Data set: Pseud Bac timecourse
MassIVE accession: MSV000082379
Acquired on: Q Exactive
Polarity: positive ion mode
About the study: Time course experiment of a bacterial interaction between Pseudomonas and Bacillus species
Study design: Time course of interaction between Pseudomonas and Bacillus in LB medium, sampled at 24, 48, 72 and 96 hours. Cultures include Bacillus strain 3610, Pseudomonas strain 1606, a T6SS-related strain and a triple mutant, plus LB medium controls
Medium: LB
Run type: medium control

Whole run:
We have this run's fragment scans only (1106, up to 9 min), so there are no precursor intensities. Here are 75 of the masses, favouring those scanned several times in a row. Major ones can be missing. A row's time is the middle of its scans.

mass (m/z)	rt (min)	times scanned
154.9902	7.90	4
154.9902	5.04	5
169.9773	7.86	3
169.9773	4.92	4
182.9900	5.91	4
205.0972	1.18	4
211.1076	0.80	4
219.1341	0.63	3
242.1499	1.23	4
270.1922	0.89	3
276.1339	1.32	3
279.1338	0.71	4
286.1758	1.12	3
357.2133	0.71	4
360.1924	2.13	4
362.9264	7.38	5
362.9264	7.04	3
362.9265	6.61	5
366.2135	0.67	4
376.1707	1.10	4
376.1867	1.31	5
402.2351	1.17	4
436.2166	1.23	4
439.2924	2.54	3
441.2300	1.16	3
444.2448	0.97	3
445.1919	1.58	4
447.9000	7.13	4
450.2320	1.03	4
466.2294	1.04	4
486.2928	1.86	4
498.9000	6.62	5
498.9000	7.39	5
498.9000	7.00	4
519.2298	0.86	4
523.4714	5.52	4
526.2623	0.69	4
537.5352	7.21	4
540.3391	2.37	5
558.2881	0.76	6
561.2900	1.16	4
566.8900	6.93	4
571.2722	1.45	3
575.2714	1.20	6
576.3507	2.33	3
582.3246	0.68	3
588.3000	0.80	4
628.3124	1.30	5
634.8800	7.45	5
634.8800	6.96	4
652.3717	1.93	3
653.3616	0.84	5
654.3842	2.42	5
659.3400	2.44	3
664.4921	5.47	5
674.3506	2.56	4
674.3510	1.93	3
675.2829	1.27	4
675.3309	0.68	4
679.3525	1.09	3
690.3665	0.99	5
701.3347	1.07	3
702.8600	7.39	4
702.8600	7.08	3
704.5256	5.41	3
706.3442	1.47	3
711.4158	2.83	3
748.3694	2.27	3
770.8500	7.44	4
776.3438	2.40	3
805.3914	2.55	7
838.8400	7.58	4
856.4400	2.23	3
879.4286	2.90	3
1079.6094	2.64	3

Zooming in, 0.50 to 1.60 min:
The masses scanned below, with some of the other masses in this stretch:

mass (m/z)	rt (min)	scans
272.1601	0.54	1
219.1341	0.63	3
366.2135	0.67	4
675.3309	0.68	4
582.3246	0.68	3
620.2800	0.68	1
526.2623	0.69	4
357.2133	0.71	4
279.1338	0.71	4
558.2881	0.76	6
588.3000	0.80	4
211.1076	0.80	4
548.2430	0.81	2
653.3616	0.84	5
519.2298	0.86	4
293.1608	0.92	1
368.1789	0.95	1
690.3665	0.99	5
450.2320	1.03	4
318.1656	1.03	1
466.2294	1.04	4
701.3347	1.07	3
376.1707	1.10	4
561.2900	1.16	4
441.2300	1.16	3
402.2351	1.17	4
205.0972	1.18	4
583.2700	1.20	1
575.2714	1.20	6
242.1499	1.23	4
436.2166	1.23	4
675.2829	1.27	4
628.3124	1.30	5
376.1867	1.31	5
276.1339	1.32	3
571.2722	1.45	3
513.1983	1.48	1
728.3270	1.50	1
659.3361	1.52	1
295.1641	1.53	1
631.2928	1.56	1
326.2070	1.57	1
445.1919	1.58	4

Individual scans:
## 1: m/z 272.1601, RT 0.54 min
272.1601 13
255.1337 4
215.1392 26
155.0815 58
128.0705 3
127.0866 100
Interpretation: Composition C12H22N3O4+; not identified further. (p = 1.00). Likely class: Polypeptides. Possibly formed in the source.
Fragment ions: 272.1601: precursor; 255.1337: C12H19N2O4+ loss of NH3; 215.1392: C10H19N2O3+ loss of C2H3NO; 155.0815: C7H11N2O2+; 127.0866: C6H11N2O+

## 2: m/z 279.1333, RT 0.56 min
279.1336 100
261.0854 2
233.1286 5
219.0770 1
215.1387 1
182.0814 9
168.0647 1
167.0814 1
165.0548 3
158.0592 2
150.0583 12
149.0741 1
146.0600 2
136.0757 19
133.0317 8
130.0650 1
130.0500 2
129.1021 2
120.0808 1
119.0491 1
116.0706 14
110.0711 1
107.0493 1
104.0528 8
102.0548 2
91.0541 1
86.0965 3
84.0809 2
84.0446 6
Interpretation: Likely formula C14H18N2O4 ([M+H]+, ion C14H19N2O4+). (p = 0.90). Likely class: Carboxylic acids and derivatives.
Fragment ions: 279.1336: precursor; 233.1286: C13H17N2O2+ loss of CH2O2; 182.0814: C9H12NO3+ loss of C5H7NO; 167.0814: C8H11N2O2+; 165.0548: C9H9O3+; 158.0592: C10H8NO+; 146.0600: C9H8NO+; 136.0757: C8H10NO+; 130.0500: C5H8NO3+; 129.1021: C6H13N2O+; 116.0706: C5H10NO2+; 107.0493: C7H7O+; 102.0548: C4H8NO2+; 91.0541: C7H7+; 86.0965: C5H12N+; 84.0809: C5H10N+; 84.0446: C4H6NO+

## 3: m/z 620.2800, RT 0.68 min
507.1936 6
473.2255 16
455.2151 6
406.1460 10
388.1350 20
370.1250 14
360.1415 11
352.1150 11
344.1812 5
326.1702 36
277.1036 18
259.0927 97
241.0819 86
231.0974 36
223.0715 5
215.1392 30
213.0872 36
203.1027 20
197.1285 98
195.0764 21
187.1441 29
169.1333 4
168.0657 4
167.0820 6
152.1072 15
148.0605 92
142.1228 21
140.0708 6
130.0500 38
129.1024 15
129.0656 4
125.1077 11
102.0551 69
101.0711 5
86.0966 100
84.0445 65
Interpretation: Likely formula C25H41N5O13 ([M+H]+, ion C25H42N5O13+). (p = 0.99). Likely class: Polypeptides.
Structure candidates for C25H41N5O13 [M+H]+, most likely first: CC(C)CC(N)C(=O)NC(C(=O)NC(CCC(=O)O)C(=O)NC(CCC(=O)O)C(=O)NC(CCC(=O)O)C(=O)O)C(C)O (in silico): 9%; CCC(C)C(N)C(=O)NC(C(=O)NC(CCC(=O)O)C(=O)NC(CCC(=O)O)C(=O)NC(CCC(=O)O)C(=O)O)C(C)O (in silico): 4%; not listed: 87%
Fragment ions: 507.1936: C19H31N4O12+; 406.1460: C15H24N3O10+; 388.1350: C15H22N3O9+; 370.1250: C15H20N3O8+; 352.1150: C15H18N3O7+; 344.1812: C15H26N3O6+; 326.1702: C15H24N3O5+; 277.1036: C10H17N2O7+; 259.0927: C10H15N2O6+; 241.0819: C10H13N2O5+; 231.0974: C9H15N2O5+; 223.0715: C10H11N2O4+; 215.1392: C10H19N2O3+; 213.0872: C9H13N2O4+; 203.1027: C8H15N2O4+; 197.1285: C10H17N2O2+; 195.0764: C9H11N2O3+; 187.1441: C9H19N2O2+; 169.1333: C9H17N2O+; 168.0657: C8H10NO3+; 167.0820: C8H11N2O2+; 152.1072: C9H14NO+; 148.0605: C5H10NO4+; 142.1228: C8H16NO+; 140.0708: C7H10NO2+; 130.0500: C5H8NO3+; 129.1024: C6H13N2O+; 125.1077: C7H13N2+; 102.0551: C4H8NO2+; 101.0711: C4H9N2O+; 86.0966: C5H12N+; 84.0445: C4H6NO+

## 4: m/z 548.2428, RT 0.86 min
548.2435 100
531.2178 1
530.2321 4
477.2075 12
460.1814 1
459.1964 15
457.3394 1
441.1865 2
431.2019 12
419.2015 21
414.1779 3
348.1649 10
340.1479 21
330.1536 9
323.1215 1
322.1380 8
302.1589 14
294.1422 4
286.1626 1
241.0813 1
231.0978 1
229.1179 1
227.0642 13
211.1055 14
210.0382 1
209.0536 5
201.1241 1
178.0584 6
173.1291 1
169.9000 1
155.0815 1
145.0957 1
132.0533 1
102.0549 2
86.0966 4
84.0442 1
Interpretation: Likely formula C22H35N7O8 ([M+Na]+, ion C22H35N7NaO8+). (p = 0.99). Likely class: Polypeptides.
Fragment ions: 548.2435: precursor; 531.2178: C22H32N6NaO8+ loss of NH3; 530.2321: C22H33N7NaO7+ loss of H2O; 459.1964: C19H28N6NaO6+ loss of C3H7NO2; 431.2019: C18H28N6NaO5+; 419.2015: C17H28N6NaO5+; 414.1779: C20H24N5O5+; 294.1422: C12H21N3NaO4+; 231.0978: C9H15N2O5+; 227.0642: C7H12N2NaO5+; 211.1055: C8H16N2NaO3+; 209.0536: C7H10N2NaO4+; 178.0584: C6H9N3NaO2+; 155.0815: C7H11N2O2+; 132.0533: C5H7N3Na+; 102.0549: C4H8NO2+; 86.0966: C5H12N+; 84.0442: C4H6NO+

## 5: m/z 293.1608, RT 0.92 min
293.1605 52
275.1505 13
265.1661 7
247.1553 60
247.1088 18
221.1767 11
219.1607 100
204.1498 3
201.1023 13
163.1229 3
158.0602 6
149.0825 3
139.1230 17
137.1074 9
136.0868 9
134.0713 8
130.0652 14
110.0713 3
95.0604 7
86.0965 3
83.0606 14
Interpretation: Composition C14H21N4O3+; not identified further. (p = 0.99). Likely class: Carboxylic acids and derivatives.
Structure candidates for C14H20N4O3 [M+H]+, most likely first: CC(C)CC1NC=CN(C(Cc2cnc[nH]2)C(=O)O)C1=O (in silico): 10%; not listed: 90%
Fragment ions: 293.1605: precursor; 275.1505: C14H19N4O2+ loss of H2O; 265.1661: C13H21N4O2+ loss of CO; 247.1553: C13H19N4O+ loss of CH2O2; 247.1088: C13H15N2O3+ loss of CH6N2; 221.1767: C12H21N4+ loss of C2O3; 219.1607: C12H19N4+ loss of C2H2O3; 201.1023: C12H13N2O+ loss of C2H8N2O2; 158.0602: C10H8NO+; 139.1230: C8H15N2+; 137.1074: C8H13N2+; 136.0868: C7H10N3+; 134.0713: C7H8N3+; 130.0652: C9H8N+; 95.0604: C5H7N2+; 83.0606: C4H7N2+

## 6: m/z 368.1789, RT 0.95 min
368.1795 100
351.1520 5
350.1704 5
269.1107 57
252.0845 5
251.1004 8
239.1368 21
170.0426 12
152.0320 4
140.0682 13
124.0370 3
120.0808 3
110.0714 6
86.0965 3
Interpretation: Likely formula C15H27N3O6 ([M+Na]+, ion C15H27N3NaO6+). (p = 1.00).
Fragment ions: 368.1795: precursor; 351.1520: C15H24N2NaO6+ loss of NH3; 269.1107: C10H18N2NaO5+ loss of C5H9NO; 252.0845: C10H15NNaO5+; 251.1004: C10H16N2NaO4+; 239.1368: C10H20N2NaO3+; 170.0426: C5H9NNaO4+; 152.0320: C5H7NNaO3+; 140.0682: C5H11NNaO2+; 124.0370: C4H7NNaO2+; 120.0808: C8H10N+; 110.0714: C5H8N3+; 86.0965: C5H12N+

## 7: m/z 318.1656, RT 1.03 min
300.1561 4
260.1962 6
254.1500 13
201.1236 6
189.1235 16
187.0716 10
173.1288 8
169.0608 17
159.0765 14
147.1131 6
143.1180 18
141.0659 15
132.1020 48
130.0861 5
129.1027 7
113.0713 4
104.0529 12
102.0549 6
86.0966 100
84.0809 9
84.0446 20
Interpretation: Likely formula C13H23N3O6 ([M+H]+, ion C13H24N3O6+). (p = 0.99). Likely class: Carboxylic acids and derivatives.
Structure candidates for C13H23N3O6 [M+H]+, most likely first: Glu-Gly-Leu, CC(C)CC(NC(=O)CNC(=O)C(N)CCC(=O)O)C(=O)O: 16%; Glu-Gly-Ile, CCC(C)C(NC(=O)CNC(=O)C(N)CCC(=O)O)C(=O)O: 8%; not listed: 76%
Fragment ions: 254.1500: C12H20N3O3+ loss of CH2O2 + H2O; 201.1236: C9H17N2O3+; 189.1235: C8H17N2O3+; 187.0716: C7H11N2O4+; 173.1288: C8H17N2O2+; 169.0608: C7H9N2O3+; 159.0765: C6H11N2O3+; 147.1131: C6H15N2O2+; 143.1180: C7H15N2O+; 141.0659: C6H9N2O2+; 132.1020: C6H14NO2+; 130.0861: C6H12NO2+; 129.1027: C6H13N2O+; 102.0549: C4H8NO2+; 86.0966: C5H12N+; 84.0809: C5H10N+; 84.0446: C4H6NO+

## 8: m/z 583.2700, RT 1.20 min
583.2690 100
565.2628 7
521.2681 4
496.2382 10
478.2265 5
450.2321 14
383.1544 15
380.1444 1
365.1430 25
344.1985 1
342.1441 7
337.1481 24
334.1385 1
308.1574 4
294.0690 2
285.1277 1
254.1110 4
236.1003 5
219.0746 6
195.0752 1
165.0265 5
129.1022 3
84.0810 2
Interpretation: Likely formula C23H40N6O10 ([M+Na]+, ion C23H40N6NaO10+). (p = 0.99). Likely class: Carboxylic acids and derivatives.
Structure candidates for C23H40N6O10 [M+Na]+, most likely first: CCC(C)C(NC(=O)C(CCC(=O)O)NC(=O)C(CC(N)=O)NC(=O)C(N)C(C)C)C(=O)NC(CO)C(=O)O (in silico): 9%; CC(C)CC(NC(=O)C(CCC(=O)O)NC(=O)C(CC(N)=O)NC(=O)C(N)C(C)C)C(=O)NC(CO)C(=O)O (in silico): 7%; not listed: 84%
Fragment ions: 583.2690: precursor; 521.2681: C22H38N6NaO7+ loss of CH2O3; 478.2265: C20H33N5NaO7+; 383.1544: C14H24N4NaO7+; 342.1441: C18H23NaO5+•; 254.1110: C9H17N3NaO4+; 236.1003: C9H15N3NaO3+; 219.0746: C9H12N2NaO3+; 165.0265: C5H6N2NaO3+; 129.1022: C6H13N2O+; 84.0810: C5H10N+

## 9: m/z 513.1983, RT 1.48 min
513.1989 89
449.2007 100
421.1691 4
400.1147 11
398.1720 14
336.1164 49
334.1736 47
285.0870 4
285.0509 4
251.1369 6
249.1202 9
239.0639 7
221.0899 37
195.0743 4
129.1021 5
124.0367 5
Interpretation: Likely formula C20H34N4O8S ([M+Na]+, ion C20H34N4NaO8S+). (p = 0.99). Likely class: Polypeptides.
Fragment ions: 513.1989: precursor; 449.2007: C19H30N4NaO7+ loss of CH4OS; 421.1691: C17H26N4NaO7+ loss of C3H8OS; 400.1147: C14H23N3NaO7S+; 398.1720: C16H29N3NaO5S+; 336.1164: C13H19N3NaO6+; 334.1736: C15H25N3NaO4+; 251.1369: C11H20N2NaO3+; 221.0899: C9H14N2NaO3+; 129.1021: C6H13N2O+; 124.0367: C4H7NNaO2+

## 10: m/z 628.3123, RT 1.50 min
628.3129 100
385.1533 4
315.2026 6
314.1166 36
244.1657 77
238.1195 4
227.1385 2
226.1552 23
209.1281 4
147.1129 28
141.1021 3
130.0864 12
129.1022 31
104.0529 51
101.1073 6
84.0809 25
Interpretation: Likely formula C27H45N7O8S ([M+H]+, ion C27H46N7O8S+). (p = 0.96). Likely class: Polypeptides.
Structure candidates for C27H45N7O8S [M+H]+, most likely first: CSCCC(NC(=O)C(C)NC(=O)C1CCC(=O)N1)C(=O)NC(C)C(=O)N1CCCC1C(=O)NC(CCCCN)C(=O)O (in silico): 20%; not listed: 80%
Fragment ions: 628.3129: precursor; 385.1533: C16H25N4O5S+; 315.2026: C14H27N4O4+; 244.1657: C11H22N3O3+; 238.1195: C11H16N3O3+; 226.1552: C11H20N3O2+; 209.1281: C11H17N2O2+; 147.1129: C6H15N2O2+; 141.1021: C7H13N2O+; 130.0864: C6H12NO2+; 129.1022: C6H13N2O+; 104.0529: C4H10NS+; 101.1073: C5H13N2+; 84.0809: C5H10N+

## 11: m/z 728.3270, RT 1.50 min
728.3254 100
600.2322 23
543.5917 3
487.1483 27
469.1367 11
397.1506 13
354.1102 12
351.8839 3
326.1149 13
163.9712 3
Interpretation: Likely formula C29H51N7O11S ([M+Na]+, ion C29H51N7NaO11S+). (p = 0.91) Likely class: Polypeptides. Another ion of the same compound would help confirm this.

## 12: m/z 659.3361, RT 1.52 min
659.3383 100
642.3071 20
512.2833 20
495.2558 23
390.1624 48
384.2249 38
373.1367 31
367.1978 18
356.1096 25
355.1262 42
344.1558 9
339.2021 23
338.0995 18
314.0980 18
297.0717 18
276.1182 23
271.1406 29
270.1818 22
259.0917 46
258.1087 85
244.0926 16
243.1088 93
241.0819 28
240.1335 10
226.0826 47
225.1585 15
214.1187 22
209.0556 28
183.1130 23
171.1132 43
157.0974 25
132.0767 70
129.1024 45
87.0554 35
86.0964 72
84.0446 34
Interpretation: Likely formula C27H46N8O11 ([M+H]+, ion C27H47N8O11+). (p = 0.99). Likely class: Polypeptides.
Fragment ions: 659.3383: precursor; 642.3071: C27H44N7O11+ loss of NH3; 390.1624: C14H24N5O8+; 384.2249: C17H30N5O5+; 314.0980: C12H16N3O7+; 297.0717: C12H13N2O7+; 276.1182: C10H18N3O6+; 270.1818: C13H24N3O3+; 259.0917: C10H15N2O6+; 258.1087: C10H16N3O5+; 244.0926: C9H14N3O5+; 243.1088: C9H15N4O4+; 241.0819: C10H13N2O5+; 240.1335: C11H18N3O3+; 226.0826: C9H12N3O4+; 225.1585: C10H19N5O+•; 214.1187: C9H16N3O3+; 209.0556: C9H9N2O4+; 183.1130: C9H15N2O2+; 171.1132: C8H15N2O2+; 157.0974: C7H13N2O2+; 132.0767: C4H10N3O2+; 129.1024: C6H13N2O+; 87.0554: C3H7N2O+; 86.0964: C5H12N+; 84.0446: C4H6NO+

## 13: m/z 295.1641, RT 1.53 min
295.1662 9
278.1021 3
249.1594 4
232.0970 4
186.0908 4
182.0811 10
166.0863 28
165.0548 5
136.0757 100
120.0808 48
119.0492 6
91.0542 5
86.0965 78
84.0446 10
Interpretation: Formula C15H22N2O4, ion [M+H]+. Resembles H-Tyr-Leu-OH (CC(C)CC(NC(=O)C(N)Cc1ccc(O)cc1)C(=O)O) but not peak for peak; possibly an isomer. (Carboxylic acids and derivatives).
Fragment ions: 295.1662: precursor; 249.1594: C14H21N2O2+ loss of CH2O2; 166.0863: C9H12NO2+; 136.0757: C8H10NO+; 120.0808: C8H10N+; 119.0492: C8H7O+; 91.0542: C7H7+; 86.0965: C5H12N+; 84.0446: C4H6NO+

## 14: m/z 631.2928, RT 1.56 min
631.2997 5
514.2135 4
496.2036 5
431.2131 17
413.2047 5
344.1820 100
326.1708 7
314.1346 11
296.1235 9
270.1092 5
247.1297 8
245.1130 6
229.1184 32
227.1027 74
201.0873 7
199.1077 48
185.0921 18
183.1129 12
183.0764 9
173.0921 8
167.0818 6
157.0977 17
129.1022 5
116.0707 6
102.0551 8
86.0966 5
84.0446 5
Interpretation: Likely formula C26H42N6O12 ([M+H]+, ion C26H43N6O12+). (p = 0.97). Likely class: Polypeptides.
Fragment ions: 631.2997: precursor; 514.2135: C21H32N5O10+; 496.2036: C21H30N5O9+; 344.1820: C15H26N3O6+; 326.1708: C15H24N3O5+; 314.1346: C13H20N3O6+; 296.1235: C13H18N3O5+; 270.1092: C11H16N3O5+; 245.1130: C10H17N2O5+; 229.1184: C10H17N2O4+; 227.1027: C10H15N2O4+; 201.0873: C8H13N2O4+; 199.1077: C9H15N2O3+; 185.0921: C8H13N2O3+; 183.1129: C9H15N2O2+; 183.0764: C8H11N2O3+; 173.0921: C7H13N2O3+; 167.0818: C8H11N2O2+; 157.0977: C7H13N2O2+; 129.1022: C6H13N2O+; 116.0707: C5H10NO2+; 102.0551: C4H8NO2+; 86.0966: C5H12N+; 84.0446: C4H6NO+

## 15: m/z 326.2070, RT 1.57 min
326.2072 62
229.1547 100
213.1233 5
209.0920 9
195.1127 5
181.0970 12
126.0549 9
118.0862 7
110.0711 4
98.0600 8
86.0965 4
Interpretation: Likely formula C16H27N3O4 ([M+H]+, ion C16H28N3O4+). (p = 0.99). Likely class: Polypeptides.
Structure candidates for C16H27N3O4 [M+H]+, most likely first: Pro-Pro-Ile, CCC(C)C(NC(=O)C1CCCN1C(=O)C1CCCN1)C(=O)O: 20%; Pro-Pro-Leu, CC(C)CC(NC(=O)C1CCCN1C(=O)C1CCCN1)C(=O)O: 8%; not listed: 72%
Fragment ions: 326.2072: precursor; 229.1547: C11H21N2O3+ loss of C5H7NO; 213.1233: C10H17N2O3+; 209.0920: C10H13N2O3+; 195.1127: C10H15N2O2+; 181.0970: C9H13N2O2+; 126.0549: C6H8NO2+; 118.0862: C5H12NO2+; 98.0600: C5H8NO+; 86.0965: C5H12N+

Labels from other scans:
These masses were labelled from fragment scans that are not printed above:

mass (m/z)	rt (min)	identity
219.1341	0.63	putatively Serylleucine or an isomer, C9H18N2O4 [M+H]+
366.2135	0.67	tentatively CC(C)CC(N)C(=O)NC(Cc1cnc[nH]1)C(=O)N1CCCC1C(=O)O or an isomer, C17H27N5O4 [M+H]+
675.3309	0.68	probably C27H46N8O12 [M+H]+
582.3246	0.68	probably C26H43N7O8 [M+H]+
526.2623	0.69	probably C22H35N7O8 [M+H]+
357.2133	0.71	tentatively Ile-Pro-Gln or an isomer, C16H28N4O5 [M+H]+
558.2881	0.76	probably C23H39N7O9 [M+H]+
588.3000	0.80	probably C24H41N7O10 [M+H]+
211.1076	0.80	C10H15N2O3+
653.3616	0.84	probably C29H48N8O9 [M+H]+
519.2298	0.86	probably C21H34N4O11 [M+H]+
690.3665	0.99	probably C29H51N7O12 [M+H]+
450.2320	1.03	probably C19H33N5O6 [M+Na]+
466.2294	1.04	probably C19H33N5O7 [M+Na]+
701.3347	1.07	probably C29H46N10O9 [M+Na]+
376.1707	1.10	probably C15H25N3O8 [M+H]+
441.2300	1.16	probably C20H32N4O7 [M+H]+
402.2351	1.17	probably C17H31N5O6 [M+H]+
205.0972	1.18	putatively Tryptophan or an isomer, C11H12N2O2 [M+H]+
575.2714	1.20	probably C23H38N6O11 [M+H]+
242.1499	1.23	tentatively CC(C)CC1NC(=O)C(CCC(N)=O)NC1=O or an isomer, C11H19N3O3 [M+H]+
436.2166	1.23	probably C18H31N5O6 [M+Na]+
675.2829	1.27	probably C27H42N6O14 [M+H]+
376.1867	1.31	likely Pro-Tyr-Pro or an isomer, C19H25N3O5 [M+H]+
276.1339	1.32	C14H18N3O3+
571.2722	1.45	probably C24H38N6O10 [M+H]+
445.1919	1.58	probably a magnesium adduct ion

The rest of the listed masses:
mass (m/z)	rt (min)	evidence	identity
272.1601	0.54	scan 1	C12H22N3O4+
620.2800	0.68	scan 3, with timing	probably C25H41N5O13 [M+H]+, though it may just be [M+K]+ of the molecule that gives 582.3246 (C26H43N7O8)
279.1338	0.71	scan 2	probably C14H18N2O4 [M+H]+
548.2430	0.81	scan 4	probably C22H35N7O8 [M+Na]+
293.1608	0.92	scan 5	C14H21N4O3+
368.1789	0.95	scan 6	probably C15H27N3O6 [M+Na]+
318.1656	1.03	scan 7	probably C13H23N3O6 [M+H]+
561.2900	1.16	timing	probably [M+H]+ of the molecule that gives 583.2700 (C23H40N6O10)
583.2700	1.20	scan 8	probably C23H40N6O10 [M+Na]+
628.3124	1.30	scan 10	probably C27H45N7O8S [M+H]+
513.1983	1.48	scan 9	probably C20H34N4O8S [M+Na]+
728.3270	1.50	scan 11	probably C29H51N7O11S [M+Na]+
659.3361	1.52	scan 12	probably C27H46N8O11 [M+H]+
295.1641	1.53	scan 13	tentatively H-Tyr-Leu-OH or an isomer, C15H22N2O4 [M+H]+
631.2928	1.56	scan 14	probably C26H42N6O12 [M+H]+
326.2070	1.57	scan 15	probably C16H27N3O4 [M+H]+

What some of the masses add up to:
- At 1.20 min, 2 masses probably come from one molecule, C23H40N6O10: 583.2700 [M+Na]+ and 561.2900 [M+H]+.